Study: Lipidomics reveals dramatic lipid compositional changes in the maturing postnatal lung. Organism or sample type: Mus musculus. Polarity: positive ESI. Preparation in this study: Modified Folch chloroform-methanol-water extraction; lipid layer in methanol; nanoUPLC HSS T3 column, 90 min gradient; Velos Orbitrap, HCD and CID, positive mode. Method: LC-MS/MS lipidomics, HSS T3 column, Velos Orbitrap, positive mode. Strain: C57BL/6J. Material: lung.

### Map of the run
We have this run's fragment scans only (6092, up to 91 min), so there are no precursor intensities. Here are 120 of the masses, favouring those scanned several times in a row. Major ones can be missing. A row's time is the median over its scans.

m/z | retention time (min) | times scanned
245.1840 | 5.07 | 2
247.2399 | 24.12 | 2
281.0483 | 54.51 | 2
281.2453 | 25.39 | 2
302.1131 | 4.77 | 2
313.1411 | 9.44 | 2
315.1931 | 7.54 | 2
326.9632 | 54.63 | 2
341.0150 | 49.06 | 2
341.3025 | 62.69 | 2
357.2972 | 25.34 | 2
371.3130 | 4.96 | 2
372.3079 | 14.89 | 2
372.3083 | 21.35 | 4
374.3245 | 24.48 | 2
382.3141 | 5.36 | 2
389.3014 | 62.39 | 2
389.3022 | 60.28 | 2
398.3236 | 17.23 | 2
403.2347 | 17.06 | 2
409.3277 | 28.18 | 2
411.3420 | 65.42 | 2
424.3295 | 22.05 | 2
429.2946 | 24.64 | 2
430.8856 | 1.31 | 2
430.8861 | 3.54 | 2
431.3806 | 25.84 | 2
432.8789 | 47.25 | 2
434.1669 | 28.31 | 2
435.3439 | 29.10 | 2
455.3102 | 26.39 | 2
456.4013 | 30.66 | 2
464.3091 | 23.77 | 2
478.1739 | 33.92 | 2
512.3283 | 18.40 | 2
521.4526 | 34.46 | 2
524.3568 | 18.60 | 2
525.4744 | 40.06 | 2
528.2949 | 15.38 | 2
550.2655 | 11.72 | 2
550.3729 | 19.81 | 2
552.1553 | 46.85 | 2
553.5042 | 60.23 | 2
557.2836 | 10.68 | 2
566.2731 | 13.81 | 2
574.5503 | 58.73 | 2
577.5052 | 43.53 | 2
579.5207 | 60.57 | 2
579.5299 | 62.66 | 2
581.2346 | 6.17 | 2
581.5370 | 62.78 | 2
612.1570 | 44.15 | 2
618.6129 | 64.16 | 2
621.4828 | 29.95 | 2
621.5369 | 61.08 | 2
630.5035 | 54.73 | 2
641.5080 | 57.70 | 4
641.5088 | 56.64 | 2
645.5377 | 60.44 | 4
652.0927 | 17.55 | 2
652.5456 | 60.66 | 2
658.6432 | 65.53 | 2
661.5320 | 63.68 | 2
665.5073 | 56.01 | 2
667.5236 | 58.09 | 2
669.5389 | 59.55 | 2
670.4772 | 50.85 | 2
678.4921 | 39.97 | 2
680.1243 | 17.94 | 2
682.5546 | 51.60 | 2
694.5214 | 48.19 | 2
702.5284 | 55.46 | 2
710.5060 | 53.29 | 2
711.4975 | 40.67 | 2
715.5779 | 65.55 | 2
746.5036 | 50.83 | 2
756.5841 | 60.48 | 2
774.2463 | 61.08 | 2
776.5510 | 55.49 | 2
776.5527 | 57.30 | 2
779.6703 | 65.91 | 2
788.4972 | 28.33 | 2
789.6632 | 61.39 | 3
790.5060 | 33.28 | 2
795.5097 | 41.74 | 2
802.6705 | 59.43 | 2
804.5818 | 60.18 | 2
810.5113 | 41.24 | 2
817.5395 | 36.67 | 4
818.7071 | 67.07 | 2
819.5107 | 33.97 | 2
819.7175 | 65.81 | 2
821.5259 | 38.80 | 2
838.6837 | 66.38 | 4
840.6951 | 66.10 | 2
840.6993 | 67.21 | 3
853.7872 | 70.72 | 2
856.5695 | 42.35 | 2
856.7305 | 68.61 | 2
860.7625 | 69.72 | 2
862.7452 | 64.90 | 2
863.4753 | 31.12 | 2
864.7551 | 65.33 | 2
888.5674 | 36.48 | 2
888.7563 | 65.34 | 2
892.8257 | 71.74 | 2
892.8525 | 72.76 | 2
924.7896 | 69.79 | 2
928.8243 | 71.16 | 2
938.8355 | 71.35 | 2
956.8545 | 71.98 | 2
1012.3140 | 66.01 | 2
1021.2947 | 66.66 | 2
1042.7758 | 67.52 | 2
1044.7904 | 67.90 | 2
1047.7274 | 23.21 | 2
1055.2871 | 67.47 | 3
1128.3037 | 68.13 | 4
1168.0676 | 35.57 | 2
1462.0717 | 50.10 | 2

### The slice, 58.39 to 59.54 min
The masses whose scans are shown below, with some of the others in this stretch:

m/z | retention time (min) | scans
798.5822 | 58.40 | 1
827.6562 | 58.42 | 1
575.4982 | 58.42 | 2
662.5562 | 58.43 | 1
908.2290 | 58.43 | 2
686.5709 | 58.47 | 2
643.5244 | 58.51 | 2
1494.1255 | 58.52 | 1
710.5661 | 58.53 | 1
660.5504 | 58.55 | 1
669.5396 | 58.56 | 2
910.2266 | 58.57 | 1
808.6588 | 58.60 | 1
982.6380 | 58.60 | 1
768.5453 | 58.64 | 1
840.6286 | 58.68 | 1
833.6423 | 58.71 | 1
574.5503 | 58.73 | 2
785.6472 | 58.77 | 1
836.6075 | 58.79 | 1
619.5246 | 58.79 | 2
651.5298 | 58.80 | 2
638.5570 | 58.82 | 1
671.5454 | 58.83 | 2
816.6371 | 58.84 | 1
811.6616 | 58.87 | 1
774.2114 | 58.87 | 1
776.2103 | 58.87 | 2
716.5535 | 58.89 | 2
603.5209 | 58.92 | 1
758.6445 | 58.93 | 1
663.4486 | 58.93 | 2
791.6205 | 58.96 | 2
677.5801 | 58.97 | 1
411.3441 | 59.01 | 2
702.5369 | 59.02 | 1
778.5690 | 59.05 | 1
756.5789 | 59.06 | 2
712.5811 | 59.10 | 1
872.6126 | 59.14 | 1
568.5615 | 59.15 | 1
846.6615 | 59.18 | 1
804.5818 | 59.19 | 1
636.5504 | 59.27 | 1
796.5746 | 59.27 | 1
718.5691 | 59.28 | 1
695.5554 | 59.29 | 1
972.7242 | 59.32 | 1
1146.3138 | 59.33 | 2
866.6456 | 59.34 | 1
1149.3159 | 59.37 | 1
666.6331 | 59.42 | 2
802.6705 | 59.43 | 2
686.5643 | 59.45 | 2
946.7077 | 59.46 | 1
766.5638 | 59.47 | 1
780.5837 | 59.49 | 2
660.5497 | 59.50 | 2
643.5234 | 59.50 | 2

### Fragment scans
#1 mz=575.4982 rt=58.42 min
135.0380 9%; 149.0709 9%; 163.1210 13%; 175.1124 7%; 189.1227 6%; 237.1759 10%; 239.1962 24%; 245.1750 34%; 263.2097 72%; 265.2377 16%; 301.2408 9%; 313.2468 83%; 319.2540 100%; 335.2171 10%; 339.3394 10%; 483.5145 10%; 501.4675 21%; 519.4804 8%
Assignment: Ion formula C37H67O4+; adduct and structure open. This scan alone may not settle the call. Some main peaks are unassigned, so the spectrum may be mixed.

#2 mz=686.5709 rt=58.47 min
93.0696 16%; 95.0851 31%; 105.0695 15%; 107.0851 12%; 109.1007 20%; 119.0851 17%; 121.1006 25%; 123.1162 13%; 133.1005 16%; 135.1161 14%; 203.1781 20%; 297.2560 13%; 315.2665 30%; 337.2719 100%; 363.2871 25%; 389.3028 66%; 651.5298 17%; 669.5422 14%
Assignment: Low-mass fragments fit 135.1161 C10H15+, 133.1005 C10H13+, 123.1162 C9H15+, 121.1006 C9H13+, 119.0851 C9H11+, 109.1007 C8H13+, 107.0851 C8H11+, 105.0695 C8H9+, 95.0851 C7H11+, 93.0696 C7H9+.

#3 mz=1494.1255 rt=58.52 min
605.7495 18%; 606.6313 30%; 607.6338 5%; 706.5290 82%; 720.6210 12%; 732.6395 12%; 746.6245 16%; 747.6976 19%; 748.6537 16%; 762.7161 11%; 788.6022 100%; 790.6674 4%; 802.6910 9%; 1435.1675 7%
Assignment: Best ion formula, uncertain: C80H164N2NaO16P2+. This ion alone may not settle the call. Some main peaks are unassigned, so the spectrum may be mixed.

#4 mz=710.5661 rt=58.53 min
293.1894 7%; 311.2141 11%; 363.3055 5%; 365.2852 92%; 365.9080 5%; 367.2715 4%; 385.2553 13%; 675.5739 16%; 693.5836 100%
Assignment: Best ion formula, uncertain: C45H76NO5+. This ion alone may not settle the call. Some main peaks are unassigned, so the spectrum may be mixed.

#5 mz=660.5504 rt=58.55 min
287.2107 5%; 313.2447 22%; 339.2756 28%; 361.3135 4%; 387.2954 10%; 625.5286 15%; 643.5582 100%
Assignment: Best ion formula, uncertain: C41H74NO5+. This scan alone may not settle the call.

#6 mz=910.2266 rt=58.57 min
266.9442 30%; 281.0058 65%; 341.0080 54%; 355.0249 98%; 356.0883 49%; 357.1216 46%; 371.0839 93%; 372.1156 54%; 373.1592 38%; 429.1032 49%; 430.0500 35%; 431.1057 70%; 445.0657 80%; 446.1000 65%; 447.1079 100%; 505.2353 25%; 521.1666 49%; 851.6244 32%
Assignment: Reads as siloxane background ion. This scan alone may not settle the call.

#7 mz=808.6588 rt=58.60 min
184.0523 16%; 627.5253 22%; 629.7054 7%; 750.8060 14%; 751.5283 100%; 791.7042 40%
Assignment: Ion formula C48H90NO8+; adduct and structure open. This scan alone may not settle the call. Some main peaks are unassigned, so the spectrum may be mixed.

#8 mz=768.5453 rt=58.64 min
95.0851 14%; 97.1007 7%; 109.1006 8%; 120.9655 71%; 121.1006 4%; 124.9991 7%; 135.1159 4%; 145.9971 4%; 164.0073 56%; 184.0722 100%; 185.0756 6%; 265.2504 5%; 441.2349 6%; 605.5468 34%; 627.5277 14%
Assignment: Ion formula C41H80NNaO8P+; adduct and structure open. This scan alone may not settle the call.
Peaks:
  95.0851 C7H11+
  97.1007 C7H13+
  109.1006 C8H13+
  121.1006 C9H13+
  135.1159 C10H15+
  145.9971 C2H6NNaO3P+
  164.0073 C2H8NNaO4P+
  265.2504 C18H33O+
  441.2349 C21H39NaO6P+
  627.5277 C39H72NaO4+

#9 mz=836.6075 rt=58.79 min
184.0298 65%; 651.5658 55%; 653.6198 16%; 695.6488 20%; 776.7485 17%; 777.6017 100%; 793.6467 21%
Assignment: Best ion formula, uncertain: C46H88NNaO8P+. This ion alone may not settle the call.
Peaks:
  695.6488 C44H87O5+

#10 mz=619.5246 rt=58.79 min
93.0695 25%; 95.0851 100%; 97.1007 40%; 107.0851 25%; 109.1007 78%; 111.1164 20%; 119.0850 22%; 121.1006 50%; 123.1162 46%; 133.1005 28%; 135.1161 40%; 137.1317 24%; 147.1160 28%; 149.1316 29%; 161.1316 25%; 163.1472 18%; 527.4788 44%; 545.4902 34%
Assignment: Best ion formula, uncertain: C39H71O5+.
Peaks:
  93.0695 C7H9+
  95.0851 C7H11+
  97.1007 C7H13+
  107.0851 C8H11+
  109.1007 C8H13+
  111.1164 C8H15+
  119.0850 C9H11+
  121.1006 C9H13+
  123.1162 C9H15+
  133.1005 C10H13+
  135.1161 C10H15+
  137.1317 C10H17+
  147.1160 C11H15+
  149.1316 C11H17+
  161.1316 C12H17+
  163.1472 C12H19+
  527.4788 C36H63O2+ loss of C3H8O3
  545.4902 C36H65O3+ loss of C3H6O2

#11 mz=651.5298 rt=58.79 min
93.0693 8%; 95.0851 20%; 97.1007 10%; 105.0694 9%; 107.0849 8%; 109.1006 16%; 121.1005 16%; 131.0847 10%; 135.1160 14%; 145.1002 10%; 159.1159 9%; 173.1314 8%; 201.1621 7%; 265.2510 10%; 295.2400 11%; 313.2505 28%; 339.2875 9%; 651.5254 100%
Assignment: Formula candidates: C43H71O4+, score 0.82. The first would be C43H70O4 as [M+H]+. If C43H71O4+: assigned product ions: 339.2875 C21H39O3+, 313.2505 C22H33O+, 295.2400 C22H31+, 265.2510 C18H33O+, 201.1621 C15H21+, 173.1314 C13H17+, 159.1159 C12H15+, 145.1002 C11H13+, 135.1160 C10H15+, 131.0847 C10H11+, 121.1005 C9H13+, 109.1006 C8H13+, 107.0849 C8H11+, 105.0694 C8H9+, 97.1007 C7H13+, 95.0851 C7H11+, 93.0693 C7H9+. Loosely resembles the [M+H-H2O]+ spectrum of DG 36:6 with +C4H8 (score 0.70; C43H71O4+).

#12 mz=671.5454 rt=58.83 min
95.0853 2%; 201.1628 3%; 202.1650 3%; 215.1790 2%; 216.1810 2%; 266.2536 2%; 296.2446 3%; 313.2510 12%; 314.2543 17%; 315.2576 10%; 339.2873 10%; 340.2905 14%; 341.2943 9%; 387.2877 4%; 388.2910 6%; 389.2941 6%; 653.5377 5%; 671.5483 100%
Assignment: Precursor loses H2O to 653.5377. Low-mass fragments fit 95.0853 C7H11+.

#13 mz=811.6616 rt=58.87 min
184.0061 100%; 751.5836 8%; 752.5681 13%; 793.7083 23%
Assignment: A weak lead: SM 42:3;O2, C47H91N2O6P, [M+H]+. This ion alone may not settle the call.

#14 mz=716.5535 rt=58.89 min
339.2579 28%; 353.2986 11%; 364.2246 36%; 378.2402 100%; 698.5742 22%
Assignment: Ion formula C40H79NO7P+; adduct and structure open. This scan alone may not settle the call.

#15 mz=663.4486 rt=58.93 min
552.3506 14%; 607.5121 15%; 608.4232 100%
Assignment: Ion formula C42H64O4P+; adduct and structure open. This scan alone may not settle the call.

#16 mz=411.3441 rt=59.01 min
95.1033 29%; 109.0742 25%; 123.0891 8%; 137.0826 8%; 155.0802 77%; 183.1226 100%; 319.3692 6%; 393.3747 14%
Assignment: Ion formula C25H47O4+; adduct and structure open. This scan alone may not settle the call. Some main peaks are unassigned, so the spectrum may be mixed.

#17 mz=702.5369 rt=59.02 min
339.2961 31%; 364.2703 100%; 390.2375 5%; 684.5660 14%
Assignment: Best ion formula, uncertain: C39H77NO7P+.
Peaks:
  390.2375 C19H37NO5P+

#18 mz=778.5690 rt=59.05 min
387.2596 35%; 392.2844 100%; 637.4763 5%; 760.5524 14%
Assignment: Ion formula C45H81NO7P+; adduct and structure open. This scan alone may not settle the call.

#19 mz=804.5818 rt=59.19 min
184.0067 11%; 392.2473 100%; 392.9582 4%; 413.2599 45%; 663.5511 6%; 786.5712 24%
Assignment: Best ion formula, uncertain: C47H83NO7P+. This scan alone may not settle the call.

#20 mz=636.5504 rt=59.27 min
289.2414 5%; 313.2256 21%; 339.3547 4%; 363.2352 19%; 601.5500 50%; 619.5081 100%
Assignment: Best ion formula, uncertain: C39H74NO5+. This scan alone may not settle the call. Some main peaks are unassigned, so the spectrum may be mixed.

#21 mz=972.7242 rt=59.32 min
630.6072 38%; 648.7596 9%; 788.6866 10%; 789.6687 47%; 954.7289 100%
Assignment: Best ion formula, uncertain: C54H102NO13+.

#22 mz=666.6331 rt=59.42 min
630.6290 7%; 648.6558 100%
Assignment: Ion formula C42H84NO4+; adduct and structure open. This scan alone may not settle the call. Some main peaks are unassigned, so the spectrum may be mixed.

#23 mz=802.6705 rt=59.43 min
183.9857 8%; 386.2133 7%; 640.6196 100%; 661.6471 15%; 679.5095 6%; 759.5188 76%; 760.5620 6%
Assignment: A weak lead: HexCer 40:0;O3, C46H91NO9, [M+H]+.
Peaks:
  640.6196 C40H82NO4+
  661.6471 C44H85O3+

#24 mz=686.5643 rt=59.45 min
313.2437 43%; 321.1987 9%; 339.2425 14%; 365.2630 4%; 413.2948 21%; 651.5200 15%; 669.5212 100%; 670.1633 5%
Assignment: Best ion formula, uncertain: C43H76NO5+. This scan alone may not settle the call. Some main peaks are unassigned, so the spectrum may be mixed.

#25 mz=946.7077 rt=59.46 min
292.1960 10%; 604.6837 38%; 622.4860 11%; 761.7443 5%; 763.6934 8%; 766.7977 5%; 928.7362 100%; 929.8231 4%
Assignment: Best ion formula, uncertain: C52H100NO13+. This scan alone may not settle the call. Some main peaks are unassigned, so the spectrum may be mixed.

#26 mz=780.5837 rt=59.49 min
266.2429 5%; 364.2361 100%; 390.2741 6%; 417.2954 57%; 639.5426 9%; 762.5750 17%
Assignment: Ion formula C45H83NO7P+; adduct and structure open. This scan alone may not settle the call.
Peaks:
  390.2741 C20H41NO4P+
  639.5426 C39H76O4P+
  762.5750 C45H81NO6P+ loss of H2O

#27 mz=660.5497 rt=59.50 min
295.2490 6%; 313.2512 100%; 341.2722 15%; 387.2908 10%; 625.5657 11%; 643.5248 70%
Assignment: Best ion formula, uncertain: C41H74NO5+.
Peaks:
  313.2512 C22H33O+
  643.5248 C41H71O5+ loss of NH3

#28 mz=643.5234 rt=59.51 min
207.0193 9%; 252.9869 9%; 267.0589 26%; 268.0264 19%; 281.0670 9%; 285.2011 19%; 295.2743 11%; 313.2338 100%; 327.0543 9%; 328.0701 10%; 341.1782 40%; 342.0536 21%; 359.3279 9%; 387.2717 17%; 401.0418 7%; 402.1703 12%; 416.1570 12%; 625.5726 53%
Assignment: Ion formula C41H71O5+; adduct and structure open. This scan alone may not settle the call. Some main peaks are unassigned, so the spectrum may be mixed.

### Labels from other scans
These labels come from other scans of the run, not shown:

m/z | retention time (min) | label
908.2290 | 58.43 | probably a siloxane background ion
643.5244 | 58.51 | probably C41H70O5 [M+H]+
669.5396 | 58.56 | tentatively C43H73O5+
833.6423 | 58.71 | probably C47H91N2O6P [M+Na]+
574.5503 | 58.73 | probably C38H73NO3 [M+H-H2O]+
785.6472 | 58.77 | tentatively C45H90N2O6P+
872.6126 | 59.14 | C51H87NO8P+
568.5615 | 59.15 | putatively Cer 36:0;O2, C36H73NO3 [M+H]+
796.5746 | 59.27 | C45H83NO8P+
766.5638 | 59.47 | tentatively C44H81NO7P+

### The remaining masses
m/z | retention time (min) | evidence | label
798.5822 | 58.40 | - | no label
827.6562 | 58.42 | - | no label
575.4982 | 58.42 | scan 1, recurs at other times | probably C37H67O4+ (the spectrum may be mixed) (perhaps background, or a peak's tail)
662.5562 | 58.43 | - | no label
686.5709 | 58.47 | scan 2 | no label
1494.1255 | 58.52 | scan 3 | tentatively C80H164N2NaO16P2+ (the spectrum may be mixed)
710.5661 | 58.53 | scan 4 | tentatively C45H76NO5+ (the spectrum may be mixed)
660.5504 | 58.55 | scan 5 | tentatively C41H74NO5+
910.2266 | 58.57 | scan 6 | probably a siloxane background ion
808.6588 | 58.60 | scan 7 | probably C48H90NO8+ (the spectrum may be mixed)
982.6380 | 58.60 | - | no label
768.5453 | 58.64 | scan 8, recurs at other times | probably C41H80NNaO8P+ (perhaps background, or a peak's tail)
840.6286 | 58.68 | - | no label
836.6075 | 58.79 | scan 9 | tentatively C46H88NNaO8P+
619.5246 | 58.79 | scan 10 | tentatively C39H71O5+
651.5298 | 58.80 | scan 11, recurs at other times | no label (perhaps background, or a peak's tail)
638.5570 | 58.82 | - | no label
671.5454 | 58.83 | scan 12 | no label
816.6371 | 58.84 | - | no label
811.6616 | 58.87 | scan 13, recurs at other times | tentatively SM 42:3;O2, C47H91N2O6P [M+H]+ (perhaps background, or a peak's tail)
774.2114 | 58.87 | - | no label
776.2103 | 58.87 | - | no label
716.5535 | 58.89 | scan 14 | probably C40H79NO7P+
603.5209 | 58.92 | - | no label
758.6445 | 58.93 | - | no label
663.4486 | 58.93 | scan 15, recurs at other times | probably C42H64O4P+ (perhaps background, or a peak's tail)
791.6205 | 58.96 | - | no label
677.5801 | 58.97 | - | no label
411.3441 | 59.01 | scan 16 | probably C25H47O4+ (the spectrum may be mixed)
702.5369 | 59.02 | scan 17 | tentatively C39H77NO7P+
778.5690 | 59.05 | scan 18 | probably C45H81NO7P+
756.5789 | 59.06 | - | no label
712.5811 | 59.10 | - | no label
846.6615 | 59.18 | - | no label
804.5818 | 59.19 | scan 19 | tentatively C47H83NO7P+
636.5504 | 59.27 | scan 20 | tentatively C39H74NO5+ (the spectrum may be mixed)
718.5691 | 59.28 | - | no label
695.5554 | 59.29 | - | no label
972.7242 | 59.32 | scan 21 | tentatively C54H102NO13+
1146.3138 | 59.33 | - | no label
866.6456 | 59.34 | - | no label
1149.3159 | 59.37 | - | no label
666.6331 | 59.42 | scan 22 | probably C42H84NO4+ (the spectrum may be mixed)
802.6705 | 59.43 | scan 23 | tentatively HexCer 40:0;O3, C46H91NO9 [M+H]+
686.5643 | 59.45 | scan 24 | tentatively C43H76NO5+ (the spectrum may be mixed)
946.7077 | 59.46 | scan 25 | tentatively C52H100NO13+ (the spectrum may be mixed)
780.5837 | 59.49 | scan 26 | probably C45H83NO7P+
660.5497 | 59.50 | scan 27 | tentatively C41H74NO5+
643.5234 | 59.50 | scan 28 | probably C41H71O5+ (the spectrum may be mixed)